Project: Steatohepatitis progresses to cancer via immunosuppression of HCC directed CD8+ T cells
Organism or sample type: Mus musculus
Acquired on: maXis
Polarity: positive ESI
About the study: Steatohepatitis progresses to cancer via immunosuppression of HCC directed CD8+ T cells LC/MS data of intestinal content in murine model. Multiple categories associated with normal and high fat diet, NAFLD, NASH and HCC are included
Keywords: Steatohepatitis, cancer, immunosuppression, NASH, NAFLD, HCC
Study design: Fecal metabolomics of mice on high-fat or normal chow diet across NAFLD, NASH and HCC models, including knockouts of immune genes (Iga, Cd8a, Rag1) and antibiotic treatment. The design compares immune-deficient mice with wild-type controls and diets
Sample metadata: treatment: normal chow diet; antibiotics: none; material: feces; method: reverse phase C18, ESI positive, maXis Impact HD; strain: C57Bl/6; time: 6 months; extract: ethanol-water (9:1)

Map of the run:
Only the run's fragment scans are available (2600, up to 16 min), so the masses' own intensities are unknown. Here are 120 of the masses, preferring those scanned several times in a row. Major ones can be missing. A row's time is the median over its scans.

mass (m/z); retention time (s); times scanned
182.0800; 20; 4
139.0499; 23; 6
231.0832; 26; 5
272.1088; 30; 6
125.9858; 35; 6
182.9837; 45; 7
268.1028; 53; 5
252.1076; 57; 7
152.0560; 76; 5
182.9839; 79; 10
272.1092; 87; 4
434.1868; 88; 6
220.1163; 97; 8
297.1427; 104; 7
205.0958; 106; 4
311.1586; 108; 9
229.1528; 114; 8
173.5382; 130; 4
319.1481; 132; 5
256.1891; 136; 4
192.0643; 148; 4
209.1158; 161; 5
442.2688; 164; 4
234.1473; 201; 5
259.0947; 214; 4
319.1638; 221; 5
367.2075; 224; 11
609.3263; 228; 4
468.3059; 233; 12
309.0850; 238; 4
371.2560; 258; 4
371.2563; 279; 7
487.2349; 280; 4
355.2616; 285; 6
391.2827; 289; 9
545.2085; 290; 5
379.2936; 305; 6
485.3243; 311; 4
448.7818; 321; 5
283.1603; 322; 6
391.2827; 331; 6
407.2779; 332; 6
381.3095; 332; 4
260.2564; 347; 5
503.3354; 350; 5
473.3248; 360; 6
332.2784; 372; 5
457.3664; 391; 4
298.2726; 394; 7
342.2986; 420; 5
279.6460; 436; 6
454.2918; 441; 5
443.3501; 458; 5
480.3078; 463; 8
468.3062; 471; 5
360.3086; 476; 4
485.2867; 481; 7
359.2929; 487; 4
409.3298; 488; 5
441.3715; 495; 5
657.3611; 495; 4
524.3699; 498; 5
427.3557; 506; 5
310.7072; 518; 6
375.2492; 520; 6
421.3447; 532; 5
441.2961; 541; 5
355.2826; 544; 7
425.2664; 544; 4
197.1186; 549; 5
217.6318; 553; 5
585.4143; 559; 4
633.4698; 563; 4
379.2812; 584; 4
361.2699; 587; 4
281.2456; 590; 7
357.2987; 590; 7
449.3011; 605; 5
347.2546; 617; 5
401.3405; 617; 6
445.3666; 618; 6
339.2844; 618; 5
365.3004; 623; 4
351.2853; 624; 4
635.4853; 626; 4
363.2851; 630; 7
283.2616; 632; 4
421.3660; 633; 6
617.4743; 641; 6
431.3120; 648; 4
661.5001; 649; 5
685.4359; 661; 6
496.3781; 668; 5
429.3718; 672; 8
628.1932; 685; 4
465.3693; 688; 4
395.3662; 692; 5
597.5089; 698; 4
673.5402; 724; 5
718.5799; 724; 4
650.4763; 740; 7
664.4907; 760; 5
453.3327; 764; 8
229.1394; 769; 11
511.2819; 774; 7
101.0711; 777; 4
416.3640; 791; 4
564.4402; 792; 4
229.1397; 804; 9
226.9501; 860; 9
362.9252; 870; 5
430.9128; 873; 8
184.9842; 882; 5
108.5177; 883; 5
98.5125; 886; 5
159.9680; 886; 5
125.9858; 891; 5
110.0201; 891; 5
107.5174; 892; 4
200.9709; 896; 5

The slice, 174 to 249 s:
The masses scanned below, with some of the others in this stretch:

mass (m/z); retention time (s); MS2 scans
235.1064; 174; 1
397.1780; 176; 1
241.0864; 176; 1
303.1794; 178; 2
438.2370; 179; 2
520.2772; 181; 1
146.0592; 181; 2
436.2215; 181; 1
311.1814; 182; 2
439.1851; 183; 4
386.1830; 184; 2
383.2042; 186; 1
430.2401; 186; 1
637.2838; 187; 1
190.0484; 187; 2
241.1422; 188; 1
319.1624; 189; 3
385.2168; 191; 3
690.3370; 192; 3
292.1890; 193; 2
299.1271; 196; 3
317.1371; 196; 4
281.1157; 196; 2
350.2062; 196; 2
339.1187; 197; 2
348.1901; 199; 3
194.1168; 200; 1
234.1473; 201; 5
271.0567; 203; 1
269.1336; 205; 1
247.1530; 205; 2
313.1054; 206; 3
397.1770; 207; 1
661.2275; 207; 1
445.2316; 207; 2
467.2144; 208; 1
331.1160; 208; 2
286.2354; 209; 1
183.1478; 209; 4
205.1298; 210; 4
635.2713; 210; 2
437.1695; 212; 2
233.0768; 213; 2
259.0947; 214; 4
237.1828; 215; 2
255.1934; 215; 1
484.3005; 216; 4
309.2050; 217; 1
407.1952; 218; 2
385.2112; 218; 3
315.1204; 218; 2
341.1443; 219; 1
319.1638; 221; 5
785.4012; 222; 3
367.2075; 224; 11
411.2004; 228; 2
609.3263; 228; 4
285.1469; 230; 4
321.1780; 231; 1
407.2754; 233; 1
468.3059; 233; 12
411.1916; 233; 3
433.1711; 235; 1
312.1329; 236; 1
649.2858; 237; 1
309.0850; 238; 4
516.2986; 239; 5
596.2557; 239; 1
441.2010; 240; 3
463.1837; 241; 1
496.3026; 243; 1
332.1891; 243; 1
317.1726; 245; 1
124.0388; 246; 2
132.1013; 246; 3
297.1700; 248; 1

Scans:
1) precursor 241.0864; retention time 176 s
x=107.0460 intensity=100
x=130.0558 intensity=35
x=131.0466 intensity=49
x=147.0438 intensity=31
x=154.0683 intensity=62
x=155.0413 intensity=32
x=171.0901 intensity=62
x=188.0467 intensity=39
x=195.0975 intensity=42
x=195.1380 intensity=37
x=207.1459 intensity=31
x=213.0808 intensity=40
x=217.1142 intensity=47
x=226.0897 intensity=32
Formula: undetermined. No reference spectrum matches.

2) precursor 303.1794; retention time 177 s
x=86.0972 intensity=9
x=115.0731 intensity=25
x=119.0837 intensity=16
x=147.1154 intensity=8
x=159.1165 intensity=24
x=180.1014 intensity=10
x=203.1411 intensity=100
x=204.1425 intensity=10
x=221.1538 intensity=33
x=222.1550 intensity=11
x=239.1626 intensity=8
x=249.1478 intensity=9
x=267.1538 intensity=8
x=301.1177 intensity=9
The ion is C15H27O6+. This ion alone may not settle the call. (p = 0.90).
Assigned peaks:
119.0837: C9H11+
147.1154: C11H15+
159.1165: C12H15+
203.1411: C14H19O+
221.1538: C14H21O2+
239.1626: C14H23O3+
249.1478: C15H21O3+

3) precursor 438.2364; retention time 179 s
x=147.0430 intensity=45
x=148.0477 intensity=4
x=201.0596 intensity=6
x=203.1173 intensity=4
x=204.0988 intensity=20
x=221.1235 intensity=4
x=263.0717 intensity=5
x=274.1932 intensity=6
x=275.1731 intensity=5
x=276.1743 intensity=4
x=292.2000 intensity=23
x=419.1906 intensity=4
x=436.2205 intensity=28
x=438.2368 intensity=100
[M+H]+ of C25H31N3O4; probably Dicoumaroyl Spermidine, O=C(C=Cc1ccc(O)cc1)NCCCCNCCCNC(=O)C=Cc1ccc(O)cc1 or a near isomer. (p = 0.75).
Assigned peaks:
147.0430: C9H7O2+
203.1173: C12H15N2O+
204.0988: C7H14N3O4+
263.0717: C17H11O3+
275.1731: C16H23N2O2+
276.1743: C20H22N+
292.2000: C16H26N3O2+
438.2368: C25H32N3O4+ (precursor)
Possible structures for C25H31N3O4 [M+H]+ (probability):
Dicoumaroyl Spermidine, O=C(C=Cc1ccc(O)cc1)NCCCCNCCCNC(=O)C=Cc1ccc(O)cc1, p=49%
O=C1CC(c2ccc(O)cc2)NCCCN(C(=O)C=Cc2ccc(O)cc2)CCCCN1, p=18%
none of these, p=33%

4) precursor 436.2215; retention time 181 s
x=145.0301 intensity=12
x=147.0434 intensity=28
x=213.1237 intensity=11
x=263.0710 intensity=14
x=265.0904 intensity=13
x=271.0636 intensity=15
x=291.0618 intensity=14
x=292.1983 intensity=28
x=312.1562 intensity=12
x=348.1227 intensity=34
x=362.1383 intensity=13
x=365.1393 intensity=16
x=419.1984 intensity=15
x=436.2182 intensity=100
Best ion formula, uncertain: C25H30N3O4+. A better scan would help confirm this. (p = 0.78).
Assigned peaks:
147.0434: C9H7O2+
213.1237: C10H17N2O3+
263.0710: C17H11O3+
291.0618: C18H11O4+
312.1562: C19H22NO3+
348.1227: C21H18NO4+
362.1383: C22H20NO4+
419.1984: C25H27N2O4+
436.2182: C25H30N3O4+ (precursor)

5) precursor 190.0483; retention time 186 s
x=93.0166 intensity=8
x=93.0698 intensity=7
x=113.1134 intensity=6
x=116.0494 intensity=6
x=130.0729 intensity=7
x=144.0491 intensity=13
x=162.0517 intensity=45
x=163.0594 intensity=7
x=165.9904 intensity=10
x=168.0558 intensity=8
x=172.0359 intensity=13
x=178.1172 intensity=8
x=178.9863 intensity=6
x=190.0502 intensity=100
Best ion formula, uncertain: C10H8NO3+.

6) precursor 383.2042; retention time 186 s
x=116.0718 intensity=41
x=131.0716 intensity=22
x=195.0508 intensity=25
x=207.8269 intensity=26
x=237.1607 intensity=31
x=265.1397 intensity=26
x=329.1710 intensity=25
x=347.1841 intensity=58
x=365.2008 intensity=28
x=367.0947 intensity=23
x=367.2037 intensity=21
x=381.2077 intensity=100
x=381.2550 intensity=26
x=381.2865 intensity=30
Best ion formula, uncertain: C20H31O7+. A better scan would help confirm this. Much of the strong signal is not assigned to this ion.

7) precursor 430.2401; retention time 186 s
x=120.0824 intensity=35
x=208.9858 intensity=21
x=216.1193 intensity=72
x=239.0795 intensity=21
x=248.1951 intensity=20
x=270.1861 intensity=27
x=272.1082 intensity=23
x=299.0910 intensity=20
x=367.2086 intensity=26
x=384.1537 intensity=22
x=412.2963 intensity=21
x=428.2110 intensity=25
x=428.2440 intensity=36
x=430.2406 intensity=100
The ion is C21H36NO8+. A better scan would help confirm this. Much of the strong signal is not assigned to this ion.

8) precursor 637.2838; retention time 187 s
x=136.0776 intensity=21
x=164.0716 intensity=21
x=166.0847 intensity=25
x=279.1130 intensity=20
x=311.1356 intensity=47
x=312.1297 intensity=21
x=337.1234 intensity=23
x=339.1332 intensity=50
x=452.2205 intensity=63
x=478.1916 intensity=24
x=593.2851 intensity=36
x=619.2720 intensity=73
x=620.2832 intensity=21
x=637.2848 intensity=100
C33H41N4O9+; most likely C33H40N4O9 as [M+H]+. No structure assigned. A better scan would help confirm this. (p = 0.87).
Assigned peaks:
166.0847: C9H12NO2+
279.1130: C17H15N2O2+
312.1297: C11H22NO9+
339.1332: C19H19N2O4+
619.2720: C33H39N4O8+
637.2848: C33H41N4O9+ (precursor)

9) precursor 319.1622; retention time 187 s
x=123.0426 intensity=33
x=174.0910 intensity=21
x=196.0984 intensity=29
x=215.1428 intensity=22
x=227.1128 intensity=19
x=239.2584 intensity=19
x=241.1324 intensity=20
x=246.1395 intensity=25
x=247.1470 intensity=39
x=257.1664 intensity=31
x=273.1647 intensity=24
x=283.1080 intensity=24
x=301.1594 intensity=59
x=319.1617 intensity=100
Best ion formula, uncertain: C17H23N2O4+. A better scan would help confirm this.

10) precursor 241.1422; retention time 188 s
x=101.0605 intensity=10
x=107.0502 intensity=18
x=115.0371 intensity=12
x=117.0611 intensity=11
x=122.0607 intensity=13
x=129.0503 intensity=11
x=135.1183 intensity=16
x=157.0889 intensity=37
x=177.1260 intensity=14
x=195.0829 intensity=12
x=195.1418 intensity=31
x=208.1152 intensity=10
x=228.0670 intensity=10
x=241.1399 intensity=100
Precursor loses CH2O2 + H2O to 177.1260. By mass alone: 101.0605 C5H9O2+. Formula: undetermined. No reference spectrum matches.

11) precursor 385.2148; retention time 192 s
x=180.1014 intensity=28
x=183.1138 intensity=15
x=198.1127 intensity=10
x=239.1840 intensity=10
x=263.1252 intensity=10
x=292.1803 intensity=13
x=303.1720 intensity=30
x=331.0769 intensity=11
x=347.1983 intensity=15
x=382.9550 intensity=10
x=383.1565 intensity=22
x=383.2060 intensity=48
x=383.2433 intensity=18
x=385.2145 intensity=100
Best ion formula, uncertain: C22H29N2O4+. A better scan would help confirm this.

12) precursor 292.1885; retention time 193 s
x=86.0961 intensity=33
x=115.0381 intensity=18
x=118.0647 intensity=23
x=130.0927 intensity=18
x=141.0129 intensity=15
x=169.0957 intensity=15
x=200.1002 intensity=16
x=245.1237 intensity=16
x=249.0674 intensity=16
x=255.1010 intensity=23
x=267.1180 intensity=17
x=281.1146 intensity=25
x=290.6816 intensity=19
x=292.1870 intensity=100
Best ion formula, uncertain: C17H26NO3+. A better scan would help confirm this. Much of the strong signal is not assigned to this ion.

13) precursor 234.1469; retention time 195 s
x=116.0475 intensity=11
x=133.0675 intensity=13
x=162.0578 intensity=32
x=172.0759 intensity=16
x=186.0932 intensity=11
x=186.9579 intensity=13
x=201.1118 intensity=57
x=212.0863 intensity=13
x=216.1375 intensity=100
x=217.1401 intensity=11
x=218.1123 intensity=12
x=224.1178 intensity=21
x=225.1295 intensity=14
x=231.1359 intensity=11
Best ion formula, uncertain: C14H20NO2+. Much of the strong signal is not assigned to this ion.

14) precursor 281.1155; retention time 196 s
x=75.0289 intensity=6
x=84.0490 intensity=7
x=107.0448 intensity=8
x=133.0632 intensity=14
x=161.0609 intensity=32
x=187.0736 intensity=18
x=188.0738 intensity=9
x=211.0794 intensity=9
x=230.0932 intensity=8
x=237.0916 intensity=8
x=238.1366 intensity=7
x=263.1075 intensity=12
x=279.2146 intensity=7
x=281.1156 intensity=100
Best ion formula, uncertain: C18H17O3+.

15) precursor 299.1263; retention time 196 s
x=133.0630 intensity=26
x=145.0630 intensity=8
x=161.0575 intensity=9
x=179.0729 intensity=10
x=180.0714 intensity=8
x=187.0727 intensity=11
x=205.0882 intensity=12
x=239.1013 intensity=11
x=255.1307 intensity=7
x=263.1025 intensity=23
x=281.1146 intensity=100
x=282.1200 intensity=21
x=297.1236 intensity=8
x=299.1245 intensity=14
C18H19O4+; most likely C18H18O4 as [M+H]+. No structure assigned. (p = 0.87).
Assigned peaks:
133.0630: C9H9O+
145.0630: C10H9O+
281.1146: C18H17O3+
299.1245: C18H19O4+ (precursor)
Possible structures for C18H18O4 [M+H]+ (probability):
Enterolactone, O=C1OCC(Cc2cccc(O)c2)C1Cc1cccc(O)c1, p=26%
none of these, p=74%

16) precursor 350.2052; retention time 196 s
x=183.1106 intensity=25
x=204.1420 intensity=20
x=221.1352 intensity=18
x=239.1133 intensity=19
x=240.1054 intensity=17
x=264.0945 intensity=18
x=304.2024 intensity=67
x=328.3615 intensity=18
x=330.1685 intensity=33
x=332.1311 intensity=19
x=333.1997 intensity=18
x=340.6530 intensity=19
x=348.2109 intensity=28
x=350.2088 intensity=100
Best ion formula, uncertain: C18H28N3O4+. A better scan would help confirm this. Much of the strong signal is not assigned to this ion.

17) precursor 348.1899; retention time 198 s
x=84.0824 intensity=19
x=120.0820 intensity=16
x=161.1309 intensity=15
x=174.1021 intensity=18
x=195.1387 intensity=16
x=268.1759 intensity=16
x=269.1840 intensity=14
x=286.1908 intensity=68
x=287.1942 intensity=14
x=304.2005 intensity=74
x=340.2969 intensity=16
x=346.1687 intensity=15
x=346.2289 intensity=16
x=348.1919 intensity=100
Precursor loses CO2 to 304.2005. Formula candidates: C18H26N3O4+, score 0.13. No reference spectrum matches.

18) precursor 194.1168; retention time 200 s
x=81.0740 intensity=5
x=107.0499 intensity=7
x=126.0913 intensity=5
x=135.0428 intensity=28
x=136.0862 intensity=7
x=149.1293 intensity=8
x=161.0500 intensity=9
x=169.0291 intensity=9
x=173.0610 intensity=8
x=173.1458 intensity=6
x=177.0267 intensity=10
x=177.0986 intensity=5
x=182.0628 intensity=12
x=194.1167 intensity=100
C11H16NO2+; most likely C11H15NO2 as [M+H]+. No structure assigned.

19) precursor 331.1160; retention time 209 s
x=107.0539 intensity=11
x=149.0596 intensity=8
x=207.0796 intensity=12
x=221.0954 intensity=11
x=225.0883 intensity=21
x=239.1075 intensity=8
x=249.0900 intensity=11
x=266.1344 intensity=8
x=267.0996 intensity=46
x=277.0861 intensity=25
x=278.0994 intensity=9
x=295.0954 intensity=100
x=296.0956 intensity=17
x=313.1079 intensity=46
Best ion formula, uncertain: C18H19O6+. (p = 0.73).
Assigned peaks:
149.0596: C9H9O2+
207.0796: C15H11O+
221.0954: C16H13O+
225.0883: C15H13O2+
239.1075: C16H15O2+
249.0900: C17H13O2+
267.0996: C17H15O3+
277.0861: C18H13O3+
295.0954: C18H15O4+
313.1079: C18H17O5+

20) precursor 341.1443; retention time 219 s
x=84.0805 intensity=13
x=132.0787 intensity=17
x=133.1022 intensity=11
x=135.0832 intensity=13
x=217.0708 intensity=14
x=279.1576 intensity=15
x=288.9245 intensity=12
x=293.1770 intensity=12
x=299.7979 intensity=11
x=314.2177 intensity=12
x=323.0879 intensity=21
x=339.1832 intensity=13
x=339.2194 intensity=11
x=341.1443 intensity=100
Best ion formula, uncertain: C17H22N2NaO4+. This ion alone may not settle the call.

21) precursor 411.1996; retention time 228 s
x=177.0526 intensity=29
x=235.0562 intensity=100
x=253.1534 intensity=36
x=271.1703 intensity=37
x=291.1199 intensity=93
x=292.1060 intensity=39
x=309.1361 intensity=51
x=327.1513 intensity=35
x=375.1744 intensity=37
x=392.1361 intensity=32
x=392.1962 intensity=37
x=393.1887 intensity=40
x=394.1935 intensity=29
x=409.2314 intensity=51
Best ion formula, uncertain: C21H31O8+. A better scan would help confirm this. Much of the strong signal is not assigned to this ion.

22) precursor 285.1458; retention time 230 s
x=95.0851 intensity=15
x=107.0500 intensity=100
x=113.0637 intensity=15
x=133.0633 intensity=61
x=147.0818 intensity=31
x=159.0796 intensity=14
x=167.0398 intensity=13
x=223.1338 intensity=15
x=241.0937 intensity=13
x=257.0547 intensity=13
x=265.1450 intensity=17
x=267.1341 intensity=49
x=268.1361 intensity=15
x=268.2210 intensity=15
The ion is C18H21O3+. A better scan would help confirm this.

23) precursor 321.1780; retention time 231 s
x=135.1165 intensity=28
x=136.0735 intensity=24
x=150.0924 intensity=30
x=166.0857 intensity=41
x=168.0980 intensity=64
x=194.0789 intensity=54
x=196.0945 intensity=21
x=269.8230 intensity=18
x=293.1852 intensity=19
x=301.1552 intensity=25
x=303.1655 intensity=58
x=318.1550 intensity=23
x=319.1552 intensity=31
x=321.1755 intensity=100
Precursor loses H2O to 303.1655. By mass alone: 135.1165 C10H15+. Formula: undetermined. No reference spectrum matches.

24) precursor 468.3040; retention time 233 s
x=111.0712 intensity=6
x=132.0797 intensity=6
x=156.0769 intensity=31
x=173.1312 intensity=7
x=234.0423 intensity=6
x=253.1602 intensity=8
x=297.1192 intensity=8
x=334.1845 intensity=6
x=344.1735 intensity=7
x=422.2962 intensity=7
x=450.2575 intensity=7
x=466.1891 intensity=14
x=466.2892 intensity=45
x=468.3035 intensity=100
Best ion formula, uncertain: C24H42N3O6+. A better scan would help confirm this. (p = 0.81).
Assigned peaks:
132.0797: C9H10N+
156.0769: C6H10N3O2+
173.1312: C13H17+
422.2962: C23H40N3O4+
468.3035: C24H42N3O6+ (precursor)

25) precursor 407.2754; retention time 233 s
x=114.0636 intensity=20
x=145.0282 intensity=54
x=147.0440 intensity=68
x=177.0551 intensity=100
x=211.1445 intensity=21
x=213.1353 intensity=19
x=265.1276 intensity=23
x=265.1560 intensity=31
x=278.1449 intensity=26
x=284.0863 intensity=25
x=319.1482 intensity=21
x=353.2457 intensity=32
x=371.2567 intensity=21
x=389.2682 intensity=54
The ion is C24H39O5+. A better scan would help confirm this.

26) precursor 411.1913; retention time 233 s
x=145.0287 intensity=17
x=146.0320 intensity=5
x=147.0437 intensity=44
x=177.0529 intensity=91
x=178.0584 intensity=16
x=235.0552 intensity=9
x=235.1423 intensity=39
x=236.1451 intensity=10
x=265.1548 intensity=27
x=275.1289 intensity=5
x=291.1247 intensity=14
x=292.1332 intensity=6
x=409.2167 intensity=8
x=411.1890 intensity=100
C23H27N2O5+; most likely C23H26N2O5 as [M+H]+. No structure assigned. A better scan would help confirm this. (p = 0.91).
Assigned peaks:
145.0287: C9H5O2+
147.0437: C9H7O2+
177.0529: C10H9O3+
235.1423: C13H19N2O2+
265.1548: C14H21N2O3+
292.1332: C19H18NO2+
411.1890: C23H27N2O5+ (precursor)
Possible structures for C23H26N2O5 [M+H]+ (probability):
COc1cc(C=CC(=O)NCCCCNC(=O)C=Cc2ccc(O)cc2)ccc1O, p=34%
COc1ccc(C=CC(=O)NCCCCNC(=O)C=Cc2cccc(O)c2)cc1O, p=7%
Coumaroyl feruloylputrescine, COc1cc(C=CC(=O)N(CCCCN)C(=O)C=Cc2ccc(O)cc2)ccc1O, p=4%
none of these, p=55%

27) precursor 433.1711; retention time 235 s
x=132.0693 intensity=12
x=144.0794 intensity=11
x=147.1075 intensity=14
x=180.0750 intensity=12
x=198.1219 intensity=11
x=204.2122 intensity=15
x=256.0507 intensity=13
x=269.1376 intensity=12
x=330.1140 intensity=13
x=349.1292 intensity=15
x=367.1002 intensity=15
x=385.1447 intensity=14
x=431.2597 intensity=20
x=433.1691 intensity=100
Appears at about the same time as scan 26, and together they fit one molecule, C23H26N2O5, as [M+H]+ there and [M+Na]+ here. So this ion is probably C23H26N2NaO5+.

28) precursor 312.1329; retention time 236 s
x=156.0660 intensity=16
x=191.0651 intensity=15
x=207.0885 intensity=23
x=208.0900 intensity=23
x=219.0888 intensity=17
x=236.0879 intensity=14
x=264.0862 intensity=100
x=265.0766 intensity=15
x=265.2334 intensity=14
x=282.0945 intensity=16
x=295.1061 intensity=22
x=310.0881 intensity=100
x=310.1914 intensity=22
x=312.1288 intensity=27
C17H18N3O3+; most likely C17H17N3O3 as [M+H]+. No structure assigned.

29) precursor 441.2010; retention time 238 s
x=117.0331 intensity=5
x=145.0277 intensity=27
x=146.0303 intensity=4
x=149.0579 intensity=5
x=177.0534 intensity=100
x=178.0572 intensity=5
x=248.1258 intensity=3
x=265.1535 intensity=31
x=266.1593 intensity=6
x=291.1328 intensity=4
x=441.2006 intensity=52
Level 2: Diferuloyl putrescine | C24H28N2O6 | [M+H]+ | COc1cc(C=CC(=O)NCCCCNC(=O)C=Cc2ccc(O)c(OC)c2)ccc1O. (Benzenoids / Phenols).
Assigned peaks:
117.0331: C8H5O+
145.0277: C9H5O2+
149.0579: C9H9O2+ (piece *C=Cc1ccc(O)c(OC)c1)
177.0534: C10H9O3+ feruloyl acylium
248.1258: C14H18NO3+ (piece *CCCCNC(=O)C=Cc1ccc(O)c(OC)c1)
265.1535: C14H21N2O3+ (piece *NCCCCNC(=O)C=Cc1ccc(O)c(OC)c1)
441.2006: C24H29N2O6+ (precursor)

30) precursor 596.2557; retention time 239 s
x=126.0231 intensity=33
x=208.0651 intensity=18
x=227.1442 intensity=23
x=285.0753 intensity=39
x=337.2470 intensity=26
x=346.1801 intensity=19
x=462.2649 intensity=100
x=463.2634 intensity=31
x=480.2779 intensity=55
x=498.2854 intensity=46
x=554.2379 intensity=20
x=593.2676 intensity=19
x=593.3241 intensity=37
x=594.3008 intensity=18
Best ion formula, uncertain: C26H46NO10S2+. (p = 0.63). Likely class: Steroids and steroid derivatives.
Assigned peaks:
498.2854: C26H44NO6S+
Possible structures for C26H45NO10S2 [M+H]+ (probability):
3-Sulfocholyltaurine, CC(CCC(=O)NCCS(=O)(=O)O)C1CCC2C3C(O)CC4CC(OS(=O)(=O)O)CCC4(C)C3CC(O)C12C, p=10%
CC(CCC(=O)NCCS(=O)(=O)O)C1CCC2C3C(OS(=O)(=O)O)CC4CC(O)CCC4(C)C3CC(O)C12C, p=5%
CC(CCC(=O)NCCS(=O)(=O)O)C1CCC2C3C(OS(=O)(=O)O)C(O)C4CC(O)CCC4(C)C3CCC12C, p=5%
none of these, p=80%

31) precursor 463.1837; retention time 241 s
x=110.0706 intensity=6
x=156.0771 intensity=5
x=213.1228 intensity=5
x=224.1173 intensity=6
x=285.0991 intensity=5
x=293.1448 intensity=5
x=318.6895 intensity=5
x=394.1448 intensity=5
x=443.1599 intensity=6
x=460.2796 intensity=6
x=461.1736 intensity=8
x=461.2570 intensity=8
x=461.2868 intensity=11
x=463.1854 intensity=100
Comes out with scan 29, and the two masses fit one molecule, C24H28N2O6, as [M+H]+ there and [M+Na]+ here. That would make the ion C24H28N2NaO6+.

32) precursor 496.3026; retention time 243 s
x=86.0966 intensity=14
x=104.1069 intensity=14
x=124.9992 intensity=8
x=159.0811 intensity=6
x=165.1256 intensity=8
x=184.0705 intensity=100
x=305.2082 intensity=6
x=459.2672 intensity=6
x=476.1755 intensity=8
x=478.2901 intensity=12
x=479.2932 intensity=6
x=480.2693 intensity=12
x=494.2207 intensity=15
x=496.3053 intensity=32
C23H47NO8P+; most likely C23H46NO8P as [M+H]+. No structure assigned.

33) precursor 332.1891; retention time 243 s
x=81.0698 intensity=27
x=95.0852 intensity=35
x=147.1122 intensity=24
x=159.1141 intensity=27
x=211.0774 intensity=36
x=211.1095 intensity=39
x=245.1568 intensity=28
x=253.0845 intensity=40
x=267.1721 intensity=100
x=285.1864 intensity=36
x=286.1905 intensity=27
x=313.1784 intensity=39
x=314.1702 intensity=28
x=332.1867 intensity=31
Best ion formula, uncertain: C16H30NO4S+. A better scan would help confirm this. Much of the strong signal is not assigned to this ion.

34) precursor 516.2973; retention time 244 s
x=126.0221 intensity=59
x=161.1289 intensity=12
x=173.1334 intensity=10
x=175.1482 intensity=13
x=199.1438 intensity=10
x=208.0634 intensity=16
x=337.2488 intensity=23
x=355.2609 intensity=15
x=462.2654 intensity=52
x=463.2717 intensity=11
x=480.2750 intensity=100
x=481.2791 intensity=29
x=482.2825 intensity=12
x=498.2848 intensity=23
Tentatively taurohyocholic acid, CC(CCC(=O)NCCS(=O)(=O)O)C1CCC2C3C(O)C(O)C4CC(O)CCC4(C)C3CCC12C (C26H45NO7S, [M+H]+). (p = 0.55). Likely class: Steroids and steroid derivatives.
Assigned peaks:
126.0221: C2H8NO3S+
173.1334: C13H17+
175.1482: C13H19+
208.0634: C7H14NO4S+
337.2488: C24H33O+
355.2609: C24H35O2+
462.2654: C26H40NO4S+
480.2750: C26H42NO5S+
498.2848: C26H44NO6S+
Possible structures for C26H45NO7S [M+H]+ (probability):
taurohyocholic acid, CC(CCC(=O)NCCS(=O)(=O)O)C1CCC2C3C(O)C(O)C4CC(O)CCC4(C)C3CCC12C, p=55%
CC(CCC(=O)NCCS(=O)(=O)O)C1CCC2C3CC(O)C4CC(O)CCC4(C)C3CC(O)C12C, p=7%
CC(CCC(=O)NCCS(=O)(=O)O)C1CCC2C3(O)CCC4CC(O)CCC4(C)C3CC(O)C12C, p=5%
none of these, p=33%

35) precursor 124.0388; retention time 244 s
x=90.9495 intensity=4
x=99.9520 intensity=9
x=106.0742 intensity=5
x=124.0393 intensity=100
Best ion formula, uncertain: C6H6NO2+.

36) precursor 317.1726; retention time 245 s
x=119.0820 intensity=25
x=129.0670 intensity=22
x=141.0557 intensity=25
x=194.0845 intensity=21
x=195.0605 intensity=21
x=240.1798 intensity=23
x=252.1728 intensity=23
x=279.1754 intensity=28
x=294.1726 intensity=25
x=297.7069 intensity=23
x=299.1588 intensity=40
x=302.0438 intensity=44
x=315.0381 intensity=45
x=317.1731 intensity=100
Best ion formula, uncertain: C19H25O4+. A better scan would help confirm this. Much of the strong signal is not assigned to this ion.

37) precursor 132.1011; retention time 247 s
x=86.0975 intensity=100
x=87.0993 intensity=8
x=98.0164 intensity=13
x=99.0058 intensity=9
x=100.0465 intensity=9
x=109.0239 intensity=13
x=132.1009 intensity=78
C6H14NO2+; most likely C6H13NO2 as [M+H]+. No structure assigned. (p = 0.89). Likely class: Carboxylic acids and derivatives. A better scan would help confirm this.
Assigned peaks:
86.0975: C5H12N+
132.1009: C6H14NO2+ (precursor)
Possible structures for C6H13NO2 [M+H]+ (probability):
Isoleucine, CCC(C)C(N)C(=O)O, p=27%
Leucine, CC(C)CC(N)C(=O)O, p=4%
none of these, p=69%

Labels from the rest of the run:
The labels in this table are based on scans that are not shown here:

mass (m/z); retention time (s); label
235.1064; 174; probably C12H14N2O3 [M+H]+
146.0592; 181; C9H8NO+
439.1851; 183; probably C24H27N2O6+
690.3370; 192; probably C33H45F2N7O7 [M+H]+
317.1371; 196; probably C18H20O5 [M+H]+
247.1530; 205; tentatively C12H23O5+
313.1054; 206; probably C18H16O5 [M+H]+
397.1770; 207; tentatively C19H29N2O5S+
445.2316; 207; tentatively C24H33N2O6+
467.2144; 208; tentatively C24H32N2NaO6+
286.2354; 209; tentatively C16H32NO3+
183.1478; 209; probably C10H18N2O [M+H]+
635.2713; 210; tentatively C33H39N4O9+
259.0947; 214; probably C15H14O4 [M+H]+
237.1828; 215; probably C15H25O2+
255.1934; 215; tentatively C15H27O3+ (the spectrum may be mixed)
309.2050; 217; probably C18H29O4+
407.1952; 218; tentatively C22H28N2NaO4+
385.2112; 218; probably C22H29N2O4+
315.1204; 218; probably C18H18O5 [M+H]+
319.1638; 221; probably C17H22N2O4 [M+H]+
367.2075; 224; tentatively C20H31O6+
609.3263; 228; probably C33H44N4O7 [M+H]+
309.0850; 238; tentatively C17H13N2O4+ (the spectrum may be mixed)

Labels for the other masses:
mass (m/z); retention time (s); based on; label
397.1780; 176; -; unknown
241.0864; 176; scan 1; unknown
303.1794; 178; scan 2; probably C15H27O6+
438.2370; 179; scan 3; likely Dicoumaroyl Spermidine or an isomer, C25H31N3O4 [M+H]+
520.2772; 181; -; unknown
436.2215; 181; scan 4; tentatively C25H30N3O4+
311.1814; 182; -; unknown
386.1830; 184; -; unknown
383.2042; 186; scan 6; tentatively C20H31O7+ (the spectrum may be mixed)
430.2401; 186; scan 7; probably C21H36NO8+ (the spectrum may be mixed)
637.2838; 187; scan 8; probably C33H40N4O9 [M+H]+
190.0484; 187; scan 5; tentatively C10H8NO3+
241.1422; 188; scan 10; unknown
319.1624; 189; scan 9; tentatively C17H23N2O4+
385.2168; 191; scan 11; tentatively C22H29N2O4+
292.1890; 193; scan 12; tentatively C17H26NO3+ (the spectrum may be mixed)
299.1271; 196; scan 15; probably C18H18O4 [M+H]+
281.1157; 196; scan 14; tentatively C18H17O3+
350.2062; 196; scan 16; tentatively C18H28N3O4+ (the spectrum may be mixed)
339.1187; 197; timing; probably [M+Na]+ of the molecule that gives 317.1371 (C18H20O5)
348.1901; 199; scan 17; unknown
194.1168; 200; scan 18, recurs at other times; probably C11H15NO2 [M+H]+ (perhaps background, or a peak's tail)
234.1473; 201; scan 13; tentatively C14H20NO2+ (the spectrum may be mixed)
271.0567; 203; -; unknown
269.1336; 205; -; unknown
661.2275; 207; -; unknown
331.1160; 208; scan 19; tentatively C18H19O6+
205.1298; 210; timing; probably [M+Na]+ of the molecule that gives 183.1478 (C10H18N2O)
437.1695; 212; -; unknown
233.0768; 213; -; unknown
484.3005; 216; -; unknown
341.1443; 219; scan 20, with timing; probably [M+Na]+ of the molecule that gives 319.1638 (C17H22N2O4)
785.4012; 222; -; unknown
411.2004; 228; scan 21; tentatively C21H31O8+ (the spectrum may be mixed)
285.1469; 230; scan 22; probably C18H21O3+
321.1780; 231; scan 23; unknown
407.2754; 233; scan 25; probably C24H39O5+
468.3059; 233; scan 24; tentatively C24H42N3O6+
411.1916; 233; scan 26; probably C23H26N2O5 [M+H]+
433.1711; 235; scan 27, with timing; probably [M+Na]+ of the molecule that gives 411.1916 (C23H26N2O5)
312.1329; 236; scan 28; probably C17H17N3O3 [M+H]+
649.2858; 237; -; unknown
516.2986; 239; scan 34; tentatively taurohyocholic acid, C26H45NO7S [M+H]+
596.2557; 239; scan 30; tentatively C26H46NO10S2+
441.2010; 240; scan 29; putatively Diferuloyl putrescine, C24H28N2O6 [M+H]+
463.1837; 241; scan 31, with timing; probably [M+Na]+ of the molecule that gives 441.2010 (putatively Diferuloyl putrescine)
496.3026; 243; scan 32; probably C23H46NO8P [M+H]+
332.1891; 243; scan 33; tentatively C16H30NO4S+ (the spectrum may be mixed)
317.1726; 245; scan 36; tentatively C19H25O4+ (the spectrum may be mixed)
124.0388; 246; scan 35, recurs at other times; tentatively C6H6NO2+ (perhaps background, or a peak's tail)
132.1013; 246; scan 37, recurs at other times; probably C6H13NO2 [M+H]+ (perhaps background, or a peak's tail)
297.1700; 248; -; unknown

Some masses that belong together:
- At 196 s, 2 masses probably come from one molecule, C18H20O5: 317.1371 [M+H]+ and 339.1187 [M+Na]+.
- At 209 s, 2 masses probably come from one molecule, C10H18N2O: 183.1478 [M+H]+ and 205.1298 [M+Na]+.
- At 221 s, 2 masses probably come from one molecule, C17H22N2O4: 319.1638 [M+H]+ and 341.1443 [M+Na]+.
- At 233 s, 2 masses probably come from one molecule, C23H26N2O5: 411.1916 [M+H]+ and 433.1711 [M+Na]+.
- At 240 s, 2 masses probably come from one molecule, putatively Diferuloyl putrescine (C24H28N2O6): 441.2010 [M+H]+ and 463.1837 [M+Na]+.